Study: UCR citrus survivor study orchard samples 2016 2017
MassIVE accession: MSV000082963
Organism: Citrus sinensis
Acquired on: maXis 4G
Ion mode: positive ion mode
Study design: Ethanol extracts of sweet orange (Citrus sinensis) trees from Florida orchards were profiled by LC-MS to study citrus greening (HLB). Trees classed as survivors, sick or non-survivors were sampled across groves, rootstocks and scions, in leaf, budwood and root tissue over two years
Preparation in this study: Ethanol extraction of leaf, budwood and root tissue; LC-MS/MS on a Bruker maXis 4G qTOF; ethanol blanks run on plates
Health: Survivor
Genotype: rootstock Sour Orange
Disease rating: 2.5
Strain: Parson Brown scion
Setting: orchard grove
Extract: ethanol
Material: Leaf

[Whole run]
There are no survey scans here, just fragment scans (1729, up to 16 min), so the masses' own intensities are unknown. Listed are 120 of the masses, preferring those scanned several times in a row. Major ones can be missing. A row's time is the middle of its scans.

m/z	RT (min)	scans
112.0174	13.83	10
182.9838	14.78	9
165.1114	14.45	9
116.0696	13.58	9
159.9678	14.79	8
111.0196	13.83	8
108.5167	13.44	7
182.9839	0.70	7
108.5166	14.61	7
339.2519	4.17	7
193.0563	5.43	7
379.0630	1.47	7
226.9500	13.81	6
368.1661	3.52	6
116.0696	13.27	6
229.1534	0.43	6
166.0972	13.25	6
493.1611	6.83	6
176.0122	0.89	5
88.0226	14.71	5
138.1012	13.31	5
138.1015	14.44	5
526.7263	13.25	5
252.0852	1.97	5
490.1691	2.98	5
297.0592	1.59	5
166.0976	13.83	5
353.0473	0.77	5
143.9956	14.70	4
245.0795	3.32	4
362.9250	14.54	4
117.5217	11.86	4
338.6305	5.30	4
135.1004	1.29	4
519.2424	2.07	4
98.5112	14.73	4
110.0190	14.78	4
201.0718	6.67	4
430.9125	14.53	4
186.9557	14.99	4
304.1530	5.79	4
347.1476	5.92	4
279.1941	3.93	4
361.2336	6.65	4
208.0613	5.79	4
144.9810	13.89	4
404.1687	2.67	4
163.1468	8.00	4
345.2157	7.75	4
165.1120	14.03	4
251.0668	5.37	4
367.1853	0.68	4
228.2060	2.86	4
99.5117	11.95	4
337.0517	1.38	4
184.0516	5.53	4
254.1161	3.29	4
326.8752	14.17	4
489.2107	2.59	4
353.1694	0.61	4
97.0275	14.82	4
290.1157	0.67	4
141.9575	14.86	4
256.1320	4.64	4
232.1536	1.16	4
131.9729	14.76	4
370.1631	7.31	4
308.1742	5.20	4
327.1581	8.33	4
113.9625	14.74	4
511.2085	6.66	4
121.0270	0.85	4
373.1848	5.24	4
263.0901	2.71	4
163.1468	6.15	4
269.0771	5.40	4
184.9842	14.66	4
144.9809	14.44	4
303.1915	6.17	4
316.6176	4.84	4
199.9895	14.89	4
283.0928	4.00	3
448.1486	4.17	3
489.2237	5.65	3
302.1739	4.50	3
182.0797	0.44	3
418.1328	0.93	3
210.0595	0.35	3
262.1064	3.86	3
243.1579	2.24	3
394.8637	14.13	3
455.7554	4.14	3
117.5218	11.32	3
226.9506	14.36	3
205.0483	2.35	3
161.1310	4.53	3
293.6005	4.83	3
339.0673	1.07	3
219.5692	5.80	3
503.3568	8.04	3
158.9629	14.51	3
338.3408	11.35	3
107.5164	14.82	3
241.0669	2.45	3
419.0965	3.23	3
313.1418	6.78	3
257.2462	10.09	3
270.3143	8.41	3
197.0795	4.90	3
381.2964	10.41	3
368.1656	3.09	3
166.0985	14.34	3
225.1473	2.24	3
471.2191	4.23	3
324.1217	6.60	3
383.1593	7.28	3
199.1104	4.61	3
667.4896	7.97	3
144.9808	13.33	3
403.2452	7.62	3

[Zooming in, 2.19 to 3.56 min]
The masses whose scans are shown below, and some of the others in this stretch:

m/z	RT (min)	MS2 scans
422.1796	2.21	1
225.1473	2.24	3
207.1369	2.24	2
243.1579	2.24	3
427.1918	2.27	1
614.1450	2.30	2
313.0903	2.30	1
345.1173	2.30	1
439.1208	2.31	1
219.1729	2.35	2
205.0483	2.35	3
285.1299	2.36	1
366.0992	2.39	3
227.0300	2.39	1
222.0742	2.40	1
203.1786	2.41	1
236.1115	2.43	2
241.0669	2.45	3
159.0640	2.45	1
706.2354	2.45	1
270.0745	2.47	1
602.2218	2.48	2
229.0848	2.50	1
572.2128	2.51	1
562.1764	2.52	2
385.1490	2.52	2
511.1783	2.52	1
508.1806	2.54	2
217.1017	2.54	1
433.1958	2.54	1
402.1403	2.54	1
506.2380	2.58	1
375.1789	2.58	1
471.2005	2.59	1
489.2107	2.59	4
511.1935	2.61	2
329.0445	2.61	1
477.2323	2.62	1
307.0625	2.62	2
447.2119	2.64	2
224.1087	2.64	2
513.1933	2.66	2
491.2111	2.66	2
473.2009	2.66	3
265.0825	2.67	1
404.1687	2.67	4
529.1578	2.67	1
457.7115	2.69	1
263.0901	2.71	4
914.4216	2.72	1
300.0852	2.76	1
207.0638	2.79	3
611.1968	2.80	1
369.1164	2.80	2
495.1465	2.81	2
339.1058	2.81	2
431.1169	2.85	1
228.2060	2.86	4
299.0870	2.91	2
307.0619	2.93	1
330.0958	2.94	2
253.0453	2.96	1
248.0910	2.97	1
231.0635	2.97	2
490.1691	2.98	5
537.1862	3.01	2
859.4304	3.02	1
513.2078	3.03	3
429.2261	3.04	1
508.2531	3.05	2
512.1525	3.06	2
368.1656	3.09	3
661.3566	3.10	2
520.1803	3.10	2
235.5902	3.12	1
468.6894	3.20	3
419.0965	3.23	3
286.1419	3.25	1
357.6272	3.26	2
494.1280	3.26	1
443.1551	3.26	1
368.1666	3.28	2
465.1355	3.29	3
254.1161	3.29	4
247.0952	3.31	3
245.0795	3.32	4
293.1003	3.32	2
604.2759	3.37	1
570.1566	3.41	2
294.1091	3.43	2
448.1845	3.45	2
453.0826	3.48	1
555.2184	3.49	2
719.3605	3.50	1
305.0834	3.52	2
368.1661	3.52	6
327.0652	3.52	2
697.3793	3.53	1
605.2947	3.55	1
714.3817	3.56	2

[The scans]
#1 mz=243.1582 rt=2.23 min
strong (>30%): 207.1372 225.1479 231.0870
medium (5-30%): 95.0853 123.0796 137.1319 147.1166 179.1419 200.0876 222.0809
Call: Ion C13H23O4+, likely [M+H]+ of C13H22O4; structure open. Some main peaks are unassigned, so the spectrum may be mixed.

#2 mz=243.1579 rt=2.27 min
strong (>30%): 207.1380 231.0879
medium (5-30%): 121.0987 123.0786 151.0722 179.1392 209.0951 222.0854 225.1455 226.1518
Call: Ion C13H23O4+, likely [M+H]+ of C13H22O4; structure open. Some main peaks are unassigned, so the spectrum may be mixed.

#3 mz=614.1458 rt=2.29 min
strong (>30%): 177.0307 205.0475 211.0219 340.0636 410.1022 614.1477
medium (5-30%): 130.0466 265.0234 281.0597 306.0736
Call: Best ion formula, uncertain: C25H32N3O11S2+. (p = 0.68).
Peak assignments: m/z 614.1477 C25H32N3O11S2+ (precursor); m/z 205.0475 C11H9O4+

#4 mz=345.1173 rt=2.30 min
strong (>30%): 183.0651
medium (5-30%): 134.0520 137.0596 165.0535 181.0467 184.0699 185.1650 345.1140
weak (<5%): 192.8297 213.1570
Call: Ion C15H21O9+, likely [M+H]+ of C15H20O9; structure open. (p = 0.81). Likely class: Organooxygen compounds.
Possible structures for C15H20O9 [M+H]+ (probability): Annphenone, COc1cc(OC2OC(CO)C(O)C(O)C2O)cc(O)c1C(C)=O 0.04; O=C(O)C=CC1C=C(OC2OC(CO)C(O)C(O)C2O)C(=O)CC1 0.03; pleoside, COc1cc(O)c(C(C)=O)c(OC2OC(CO)C(O)C(O)C2O)c1 0.03; not listed 0.90
Peak assignments: m/z 345.1140 C15H21O9+ (precursor); m/z 183.0651 C9H11O4+; m/z 181.0467 C9H9O4+; m/z 165.0535 C9H9O3+; m/z 137.0596 C8H9O2+

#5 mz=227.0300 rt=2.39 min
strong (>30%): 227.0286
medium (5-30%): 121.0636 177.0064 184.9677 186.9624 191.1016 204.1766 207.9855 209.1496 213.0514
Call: Best ion formula, uncertain: C11H8NaO4+. Another ion of the same compound would help confirm this. Some main peaks are unassigned, so the spectrum may be mixed.

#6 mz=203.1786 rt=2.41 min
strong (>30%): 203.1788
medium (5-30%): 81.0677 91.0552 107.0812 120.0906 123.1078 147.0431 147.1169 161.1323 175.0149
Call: Best ion formula, uncertain: C15H23+.

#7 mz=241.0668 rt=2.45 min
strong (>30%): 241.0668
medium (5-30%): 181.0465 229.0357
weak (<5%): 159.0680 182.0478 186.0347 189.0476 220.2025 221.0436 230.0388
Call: Ion formula C9H14NaO6+; adduct and structure open. This scan alone may not settle the call.

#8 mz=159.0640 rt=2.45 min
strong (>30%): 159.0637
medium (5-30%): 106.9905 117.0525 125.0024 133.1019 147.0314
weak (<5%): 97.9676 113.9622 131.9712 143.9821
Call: Ion formula C7H11O4+; adduct and structure open. This scan alone may not settle the call.

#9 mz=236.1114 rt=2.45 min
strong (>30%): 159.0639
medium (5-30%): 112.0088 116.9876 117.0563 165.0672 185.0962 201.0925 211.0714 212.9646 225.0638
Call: [M+NH4]+ of C9H14O6, probably triacetin, CC(=O)OCC(COC(C)=O)OC(C)=O. This scan alone may not settle the call. (p = 0.76).
Possible structures for C9H14O6 [M+NH4]+ (probability): triacetin, CC(=O)OCC(COC(C)=O)OC(C)=O 0.76; [2-acetyloxy-2-(2-oxopropoxy)ethyl] acetate, CC(=O)COC(COC(C)=O)OC(C)=O 0.03; 1,1-diacetyloxypropan-2-yl acetate, CC(=O)OC(C)C(OC(C)=O)OC(C)=O 0.03; not listed 0.18
Peak assignments: m/z 159.0639 C7H11O4+

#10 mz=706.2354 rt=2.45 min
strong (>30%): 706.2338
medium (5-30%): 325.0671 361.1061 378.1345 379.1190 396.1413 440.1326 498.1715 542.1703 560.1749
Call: Formula candidates: C33H40NO16+ 0.30. Mass differences fit C6H10O4 to 560.1749.

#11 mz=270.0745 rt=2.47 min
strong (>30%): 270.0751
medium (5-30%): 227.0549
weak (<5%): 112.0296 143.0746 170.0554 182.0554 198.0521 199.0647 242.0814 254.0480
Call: Best ion formula, uncertain: C15H12NO4+. This scan alone may not settle the call.

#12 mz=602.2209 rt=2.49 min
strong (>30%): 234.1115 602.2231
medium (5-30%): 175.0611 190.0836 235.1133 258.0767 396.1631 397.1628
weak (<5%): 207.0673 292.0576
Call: Best ion formula, uncertain: C30H36NO12+. (p = 0.65).
Peak assignments: m/z 602.2231 C30H36NO12+ (precursor); m/z 397.1628 C23H25O6+; m/z 396.1631 C19H26NO8+; m/z 292.0576 C17H10NO4+; m/z 234.1115 C13H16NO3+; m/z 190.0836 C11H12NO2+

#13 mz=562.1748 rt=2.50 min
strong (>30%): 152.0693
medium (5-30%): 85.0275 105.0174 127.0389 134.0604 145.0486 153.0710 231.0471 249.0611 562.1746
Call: Ion formula C23H32NO15+; adduct and structure open. (p = 0.95).
Peak assignments: m/z 562.1746 C23H32NO15+ (precursor); m/z 231.0471 C9H11O7+; m/z 152.0693 C8H10NO2+; m/z 145.0486 C6H9O4+; m/z 127.0389 C6H7O3+; m/z 105.0174 C3H5O4+; m/z 85.0275 C4H5O2+

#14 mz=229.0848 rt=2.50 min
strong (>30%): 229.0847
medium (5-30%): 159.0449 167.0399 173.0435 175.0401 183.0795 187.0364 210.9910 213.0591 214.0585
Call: Best ion formula, uncertain: C14H13O3+.

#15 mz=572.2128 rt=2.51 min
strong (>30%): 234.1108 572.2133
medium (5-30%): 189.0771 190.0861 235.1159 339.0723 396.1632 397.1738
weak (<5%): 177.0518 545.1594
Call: Best ion formula, uncertain: C29H34NO11+. (p = 0.71).
Peak assignments: m/z 572.2133 C29H34NO11+ (precursor); m/z 397.1738 C27H25O3+; m/z 396.1632 C19H26NO8+; m/z 234.1108 C13H16NO3+; m/z 190.0861 C11H12NO2+; m/z 177.0518 C10H9O3+

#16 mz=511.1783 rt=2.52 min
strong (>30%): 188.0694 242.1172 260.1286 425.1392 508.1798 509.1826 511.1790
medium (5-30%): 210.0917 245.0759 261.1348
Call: Not annotated.

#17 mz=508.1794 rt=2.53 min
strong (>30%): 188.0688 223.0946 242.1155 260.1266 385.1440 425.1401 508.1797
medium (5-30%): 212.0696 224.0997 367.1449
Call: Best ion formula, uncertain: C24H30NO11+. This scan alone may not settle the call. (p = 0.77).
Peak assignments: m/z 508.1797 C24H30NO11+ (precursor); m/z 425.1401 C20H25O10+; m/z 385.1440 C18H25O9+; m/z 260.1266 C15H18NO3+; m/z 242.1155 C15H16NO2+; m/z 223.0946 C12H15O4+; m/z 212.0696 C13H10NO2+; m/z 188.0688 C11H10NO2+

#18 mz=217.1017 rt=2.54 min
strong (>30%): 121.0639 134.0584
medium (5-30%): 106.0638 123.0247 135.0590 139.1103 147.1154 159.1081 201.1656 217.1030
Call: Formula candidates: C9H17N2O2S+ 0.16.

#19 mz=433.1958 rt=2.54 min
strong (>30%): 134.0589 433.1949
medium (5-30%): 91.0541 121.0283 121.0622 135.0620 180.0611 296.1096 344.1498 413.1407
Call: Ion C22H29N2O7+, likely [M+H]+ of C22H28N2O7; structure open. (p = 0.91). Likely class: Benzene and substituted derivatives. This scan alone may not settle the call.
Possible structures for C22H28N2O7 [M+H]+ (probability): CNc1ccccc1C(=O)OCC1OC(Oc2ccc(CCN)cc2)C(O)C(O)C1O (in silico) 0.17; not listed 0.83
Peak assignments: m/z 433.1949 C22H29N2O7+ (precursor); m/z 296.1096 C14H18NO6+; m/z 134.0589 C8H8NO+; m/z 121.0283 C7H5O2+; m/z 91.0541 C7H7+

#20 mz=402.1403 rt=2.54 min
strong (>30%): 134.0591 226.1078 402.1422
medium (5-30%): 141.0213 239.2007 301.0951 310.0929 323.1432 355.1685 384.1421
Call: Mass differences fit C6H8O6 to 226.1078.

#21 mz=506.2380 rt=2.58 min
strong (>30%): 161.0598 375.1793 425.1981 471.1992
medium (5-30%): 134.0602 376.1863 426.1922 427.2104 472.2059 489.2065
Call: Best ion formula, uncertain: C26H36NO9+. This scan alone may not settle the call. (p = 0.80).
Peak assignments: m/z 489.2065 C26H33O9+; m/z 471.1992 C26H31O8+; m/z 427.2104 C25H31O6+; m/z 376.1863 C24H26NO3+

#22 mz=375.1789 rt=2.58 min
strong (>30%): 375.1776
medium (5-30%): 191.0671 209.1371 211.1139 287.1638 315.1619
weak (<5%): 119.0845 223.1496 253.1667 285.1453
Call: Best ion formula, uncertain: C21H27O6+. This scan alone may not settle the call.

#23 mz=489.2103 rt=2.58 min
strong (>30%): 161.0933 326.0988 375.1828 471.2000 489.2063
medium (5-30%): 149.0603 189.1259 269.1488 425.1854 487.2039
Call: Best ion formula, uncertain: C26H33O9+. (p = 0.58).
Peak assignments: m/z 471.2000 C26H31O8+; m/z 189.1259 C13H17O+; m/z 161.0933 C11H13O+

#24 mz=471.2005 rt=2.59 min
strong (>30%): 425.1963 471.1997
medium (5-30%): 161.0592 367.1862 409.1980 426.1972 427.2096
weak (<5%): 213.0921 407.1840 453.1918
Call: Ion formula C26H31O8+; adduct and structure open.

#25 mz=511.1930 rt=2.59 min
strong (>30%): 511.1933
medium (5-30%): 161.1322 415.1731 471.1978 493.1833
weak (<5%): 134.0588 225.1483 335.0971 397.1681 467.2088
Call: Best ion formula, uncertain: C26H32NaO9+. This scan alone may not settle the call. (p = 0.78).
Possible structures for C26H32O9 [M+Na]+ (probability): CC1(C)OC(=O)CC(O)C2(C)C1CC(=O)C1(C)C2C(O)CC2(C)C(c3ccoc3)OC(=O)C3OC321 0.06; Ichangin, CC(C)(O)C1CC(=O)C2(C)C(CCC3(C)C(c4ccoc4)OC(=O)C4OC432)C12COC(=O)CC2O 0.03; CCCCCc1c(Oc2cc(OC)cc3c2C(=O)OC3(CCCC)OC)c(O)cc(O)c1C(=O)O 0.03; not listed 0.88
Peak assignments: m/z 511.1933 C26H32NaO9+ (precursor); m/z 493.1833 C26H30NaO8+; m/z 415.1731 C23H27O7+; m/z 225.1483 C13H21O3+; m/z 161.1322 C12H17+

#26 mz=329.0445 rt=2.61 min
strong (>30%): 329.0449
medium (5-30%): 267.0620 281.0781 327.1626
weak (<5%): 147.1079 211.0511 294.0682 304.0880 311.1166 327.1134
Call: Ion formula C15H14NaO5S+; adduct and structure open. Another ion of the same compound would help confirm this.

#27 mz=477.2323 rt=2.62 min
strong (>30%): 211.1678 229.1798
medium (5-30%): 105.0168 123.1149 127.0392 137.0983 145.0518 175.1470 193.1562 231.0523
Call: Best ion formula, uncertain: C22H37O11+. (p = 0.84).
Peak assignments: m/z 229.1798 C13H25O3+; m/z 211.1678 C13H23O2+; m/z 193.1562 C13H21O+; m/z 175.1470 C13H19+; m/z 127.0392 C6H7O3+; m/z 123.1149 C9H15+; m/z 105.0168 C3H5O4+

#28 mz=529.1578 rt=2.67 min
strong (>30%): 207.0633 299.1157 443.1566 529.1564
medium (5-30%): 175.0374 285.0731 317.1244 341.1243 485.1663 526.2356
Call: Mass differences fit CO2 to 485.1663, C3H2O3 to 443.1566.

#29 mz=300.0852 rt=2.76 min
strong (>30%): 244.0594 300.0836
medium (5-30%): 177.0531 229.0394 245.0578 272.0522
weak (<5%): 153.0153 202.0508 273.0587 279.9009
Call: Ion C16H14NO5+, likely [M+H]+ of C16H13NO5; structure open. This scan alone may not settle the call. (p = 0.83).
Peak assignments: m/z 300.0836 C16H14NO5+ (precursor); m/z 272.0522 C14H10NO5+; m/z 244.0594 C13H10NO4+; m/z 177.0531 C10H9O3+

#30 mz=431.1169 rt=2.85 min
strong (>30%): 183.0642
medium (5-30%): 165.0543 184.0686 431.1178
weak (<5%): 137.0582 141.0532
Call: Ion C18H23O12+, likely [M+H]+ of C18H22O12; structure open. (p = 0.93). Likely class: Organooxygen compounds.
Peak assignments: m/z 431.1178 C18H23O12+ (precursor); m/z 183.0642 C9H11O4+; m/z 165.0543 C9H9O3+; m/z 137.0582 C8H9O2+

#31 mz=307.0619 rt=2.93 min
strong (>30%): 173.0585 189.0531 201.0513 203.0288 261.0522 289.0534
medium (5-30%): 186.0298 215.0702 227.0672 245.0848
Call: Formula candidates: C14H13FN2O3P+ 0.78. The first would be C14H12FN2O3P as [M+H]+.

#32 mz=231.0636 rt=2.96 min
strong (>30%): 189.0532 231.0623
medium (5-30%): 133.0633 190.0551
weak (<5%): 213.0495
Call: Ion C13H11O4+, likely [M+H]+ of C13H10O4; structure open. (p = 0.96).
Possible structures for C13H10O4 [M+H]+ (probability): 7-hydroxy-6-(3-oxobut-1-en-1-yl)-2H-chromen-2-one, CC(=O)C=Cc1cc2ccc(=O)oc2cc1O 0.30; 7-hydroxy-3-[(E)-3-oxobut-1-enyl]chromen-2-one, CC(=O)C=Cc1cc2ccc(O)cc2oc1=O 0.05; not listed 0.65
Peak assignments: m/z 231.0623 C13H11O4+ (precursor); m/z 189.0532 C11H9O3+; m/z 133.0633 C9H9O+

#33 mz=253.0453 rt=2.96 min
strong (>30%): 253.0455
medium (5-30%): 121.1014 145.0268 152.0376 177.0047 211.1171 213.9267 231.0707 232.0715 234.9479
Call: Elutes with scan 32, and together they fit one molecule, C13H10O4, as [M+H]+ there and [M+Na]+ here. So this ion is probably C13H10NaO4+.

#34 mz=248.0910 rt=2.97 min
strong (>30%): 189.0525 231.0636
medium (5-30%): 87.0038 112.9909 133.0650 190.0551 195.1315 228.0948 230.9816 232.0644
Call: Appears at about the same time as scan 32, and together they fit one molecule, C13H10O4, as [M+H]+ there and [M+NH4]+ here. So this ion is probably C13H14NO4+.
Peak assignments: m/z 231.0636 C13H11O4+; m/z 189.0525 C11H9O3+; m/z 133.0650 C9H9O+

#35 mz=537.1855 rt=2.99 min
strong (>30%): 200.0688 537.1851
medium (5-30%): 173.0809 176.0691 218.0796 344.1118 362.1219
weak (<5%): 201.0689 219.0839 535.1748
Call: Formula candidates: C26H30N2NaO9+ 0.09.

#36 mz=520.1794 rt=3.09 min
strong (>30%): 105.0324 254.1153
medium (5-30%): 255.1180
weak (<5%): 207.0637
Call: Formula candidates: C23H31NNaO11+ 0.13.

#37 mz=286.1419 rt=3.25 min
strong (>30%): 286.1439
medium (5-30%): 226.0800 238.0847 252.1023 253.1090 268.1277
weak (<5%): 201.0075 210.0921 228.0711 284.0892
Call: Best ion formula, uncertain: C17H20NO3+. This scan alone may not settle the call.

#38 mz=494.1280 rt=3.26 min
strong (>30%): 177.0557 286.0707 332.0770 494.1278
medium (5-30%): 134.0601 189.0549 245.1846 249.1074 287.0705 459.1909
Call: Unassigned.

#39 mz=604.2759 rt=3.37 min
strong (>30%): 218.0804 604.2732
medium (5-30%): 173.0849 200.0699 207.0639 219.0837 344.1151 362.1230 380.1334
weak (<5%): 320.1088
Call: Formula candidates: C26H47NNaO11S+ 0.11.

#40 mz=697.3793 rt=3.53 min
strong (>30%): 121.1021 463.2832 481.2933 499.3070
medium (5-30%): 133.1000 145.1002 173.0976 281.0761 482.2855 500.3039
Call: Ion formula C36H57O13+; adduct and structure open. (p = 0.91).
Peak assignments: m/z 499.3070 C23H47O11+; m/z 481.2933 C23H45O10+; m/z 463.2832 C23H43O9+; m/z 281.0761 C17H13O4+; m/z 145.1002 C11H13+; m/z 133.1000 C10H13+

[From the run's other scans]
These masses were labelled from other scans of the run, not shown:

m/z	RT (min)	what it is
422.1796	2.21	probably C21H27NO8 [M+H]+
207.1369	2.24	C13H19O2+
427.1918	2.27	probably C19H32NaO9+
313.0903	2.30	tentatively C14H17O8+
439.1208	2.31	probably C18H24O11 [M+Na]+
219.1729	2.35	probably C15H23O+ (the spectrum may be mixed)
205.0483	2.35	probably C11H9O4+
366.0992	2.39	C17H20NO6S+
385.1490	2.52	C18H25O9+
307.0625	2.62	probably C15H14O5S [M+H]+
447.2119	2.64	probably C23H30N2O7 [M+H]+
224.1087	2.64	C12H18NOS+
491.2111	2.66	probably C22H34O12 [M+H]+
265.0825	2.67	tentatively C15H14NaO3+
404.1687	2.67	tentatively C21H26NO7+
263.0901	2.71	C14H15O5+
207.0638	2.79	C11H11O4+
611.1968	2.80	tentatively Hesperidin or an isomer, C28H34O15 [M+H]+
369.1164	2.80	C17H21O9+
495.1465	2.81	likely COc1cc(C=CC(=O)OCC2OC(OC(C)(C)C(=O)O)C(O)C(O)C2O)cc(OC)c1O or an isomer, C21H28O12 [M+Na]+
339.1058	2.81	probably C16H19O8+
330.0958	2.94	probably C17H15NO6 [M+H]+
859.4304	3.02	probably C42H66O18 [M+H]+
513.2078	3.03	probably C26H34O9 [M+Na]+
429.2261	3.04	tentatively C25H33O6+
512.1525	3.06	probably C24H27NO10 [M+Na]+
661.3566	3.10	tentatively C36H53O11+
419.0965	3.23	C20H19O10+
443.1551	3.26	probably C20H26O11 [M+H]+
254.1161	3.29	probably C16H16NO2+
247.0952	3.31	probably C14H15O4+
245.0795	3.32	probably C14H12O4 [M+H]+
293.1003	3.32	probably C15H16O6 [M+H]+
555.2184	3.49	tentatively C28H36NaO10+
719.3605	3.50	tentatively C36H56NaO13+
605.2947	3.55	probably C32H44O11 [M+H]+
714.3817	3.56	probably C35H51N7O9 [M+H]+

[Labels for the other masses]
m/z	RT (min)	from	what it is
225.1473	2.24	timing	probably [M+H-H2O]+ of the molecule that gives 243.1579 (C13H22O4)
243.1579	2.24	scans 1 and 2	probably C13H22O4 [M+H]+ (the spectrum may be mixed)
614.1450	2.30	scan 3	tentatively C25H32N3O11S2+
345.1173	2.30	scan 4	probably C15H20O9 [M+H]+
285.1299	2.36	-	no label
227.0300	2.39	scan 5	tentatively C11H8NaO4+ (the spectrum may be mixed)
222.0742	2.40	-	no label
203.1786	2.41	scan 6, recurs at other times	tentatively C15H23+ (perhaps background, or a peak's tail)
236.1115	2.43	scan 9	likely triacetin, C9H14O6 [M+NH4]+
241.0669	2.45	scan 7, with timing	probably [M+Na]+ of the molecule that gives 236.1115 (likely triacetin)
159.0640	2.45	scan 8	probably C7H11O4+
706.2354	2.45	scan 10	no label
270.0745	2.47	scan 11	tentatively C15H12NO4+
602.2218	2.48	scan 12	tentatively C30H36NO12+
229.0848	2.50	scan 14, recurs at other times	tentatively C14H13O3+ (perhaps background, or a peak's tail)
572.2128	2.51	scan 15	tentatively C29H34NO11+
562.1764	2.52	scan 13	C23H32NO15+
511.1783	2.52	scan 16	no label
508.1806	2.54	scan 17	tentatively C24H30NO11+
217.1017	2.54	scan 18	no label
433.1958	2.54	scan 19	probably C22H28N2O7 [M+H]+
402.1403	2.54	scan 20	no label
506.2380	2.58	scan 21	tentatively C26H36NO9+
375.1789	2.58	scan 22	tentatively C21H27O6+
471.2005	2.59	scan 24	probably C26H31O8+
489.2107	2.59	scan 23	tentatively C26H33O9+
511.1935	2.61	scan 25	tentatively C26H32NaO9+
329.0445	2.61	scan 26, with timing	probably [M+Na]+ of the molecule that gives 307.0625 (C15H14O5S)
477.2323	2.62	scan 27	tentatively C22H37O11+
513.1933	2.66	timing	probably [M+Na]+ of the molecule that gives 491.2111 (C22H34O12)
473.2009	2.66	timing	probably [M+H-H2O]+ of the molecule that gives 491.2111 (C22H34O12)
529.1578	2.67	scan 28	no label
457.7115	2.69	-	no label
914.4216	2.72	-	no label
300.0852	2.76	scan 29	probably C16H13NO5 [M+H]+
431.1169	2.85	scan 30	probably C18H22O12 [M+H]+
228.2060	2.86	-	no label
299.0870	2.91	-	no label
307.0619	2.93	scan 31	no label
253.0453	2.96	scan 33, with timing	probably [M+Na]+ of the molecule that gives 231.0635 (C13H10O4)
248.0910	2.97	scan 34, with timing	probably [M+NH4]+ of the molecule that gives 231.0635 (C13H10O4)
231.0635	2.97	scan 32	probably C13H10O4 [M+H]+
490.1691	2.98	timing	probably [M+H]+ of the molecule that gives 512.1525 (C24H27NO10)
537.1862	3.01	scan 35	no label
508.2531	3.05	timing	probably [M+NH4]+ of the molecule that gives 513.2078 (C26H34O9)
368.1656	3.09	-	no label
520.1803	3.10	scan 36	no label
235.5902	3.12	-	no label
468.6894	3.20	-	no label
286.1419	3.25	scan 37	tentatively C17H20NO3+
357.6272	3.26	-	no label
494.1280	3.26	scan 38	no label
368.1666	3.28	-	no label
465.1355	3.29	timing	probably [M+Na]+ of the molecule that gives 443.1551 (C20H26O11)
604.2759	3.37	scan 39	no label
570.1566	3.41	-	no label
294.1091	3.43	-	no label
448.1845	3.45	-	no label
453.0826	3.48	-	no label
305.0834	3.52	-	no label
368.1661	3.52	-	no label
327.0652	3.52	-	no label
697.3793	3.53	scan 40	C36H57O13+

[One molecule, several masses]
- At 2.24 min, 2 masses probably come from one molecule, C13H22O4: 243.1579 [M+H]+ and 225.1473 [M+H-H2O]+.
- At 2.43 min, 2 masses probably come from one molecule, likely triacetin (C9H14O6): 236.1115 [M+NH4]+ and 241.0669 [M+Na]+.
- At 2.62 min, 2 masses probably come from one molecule, C15H14O5S: 307.0625 [M+H]+ and 329.0445 [M+Na]+.
- At 2.66 min, 3 masses probably come from one molecule, C22H34O12: 491.2111 [M+H]+, 513.1933 [M+Na]+ and 473.2009 [M+H-H2O]+.
- At 2.97 min, 3 masses probably come from one molecule, C13H10O4: 231.0635 [M+H]+, 253.0453 [M+Na]+ and 248.0910 [M+NH4]+.
- At 3.03 min, 2 masses probably come from one molecule, C26H34O9: 513.2078 [M+Na]+ and 508.2531 [M+NH4]+.
- At 3.06 min, 2 masses probably come from one molecule, C24H27NO10: 512.1525 [M+Na]+ and 490.1691 [M+H]+.
- At 3.26 min, 2 masses probably come from one molecule, C20H26O11: 443.1551 [M+H]+ and 465.1355 [M+Na]+.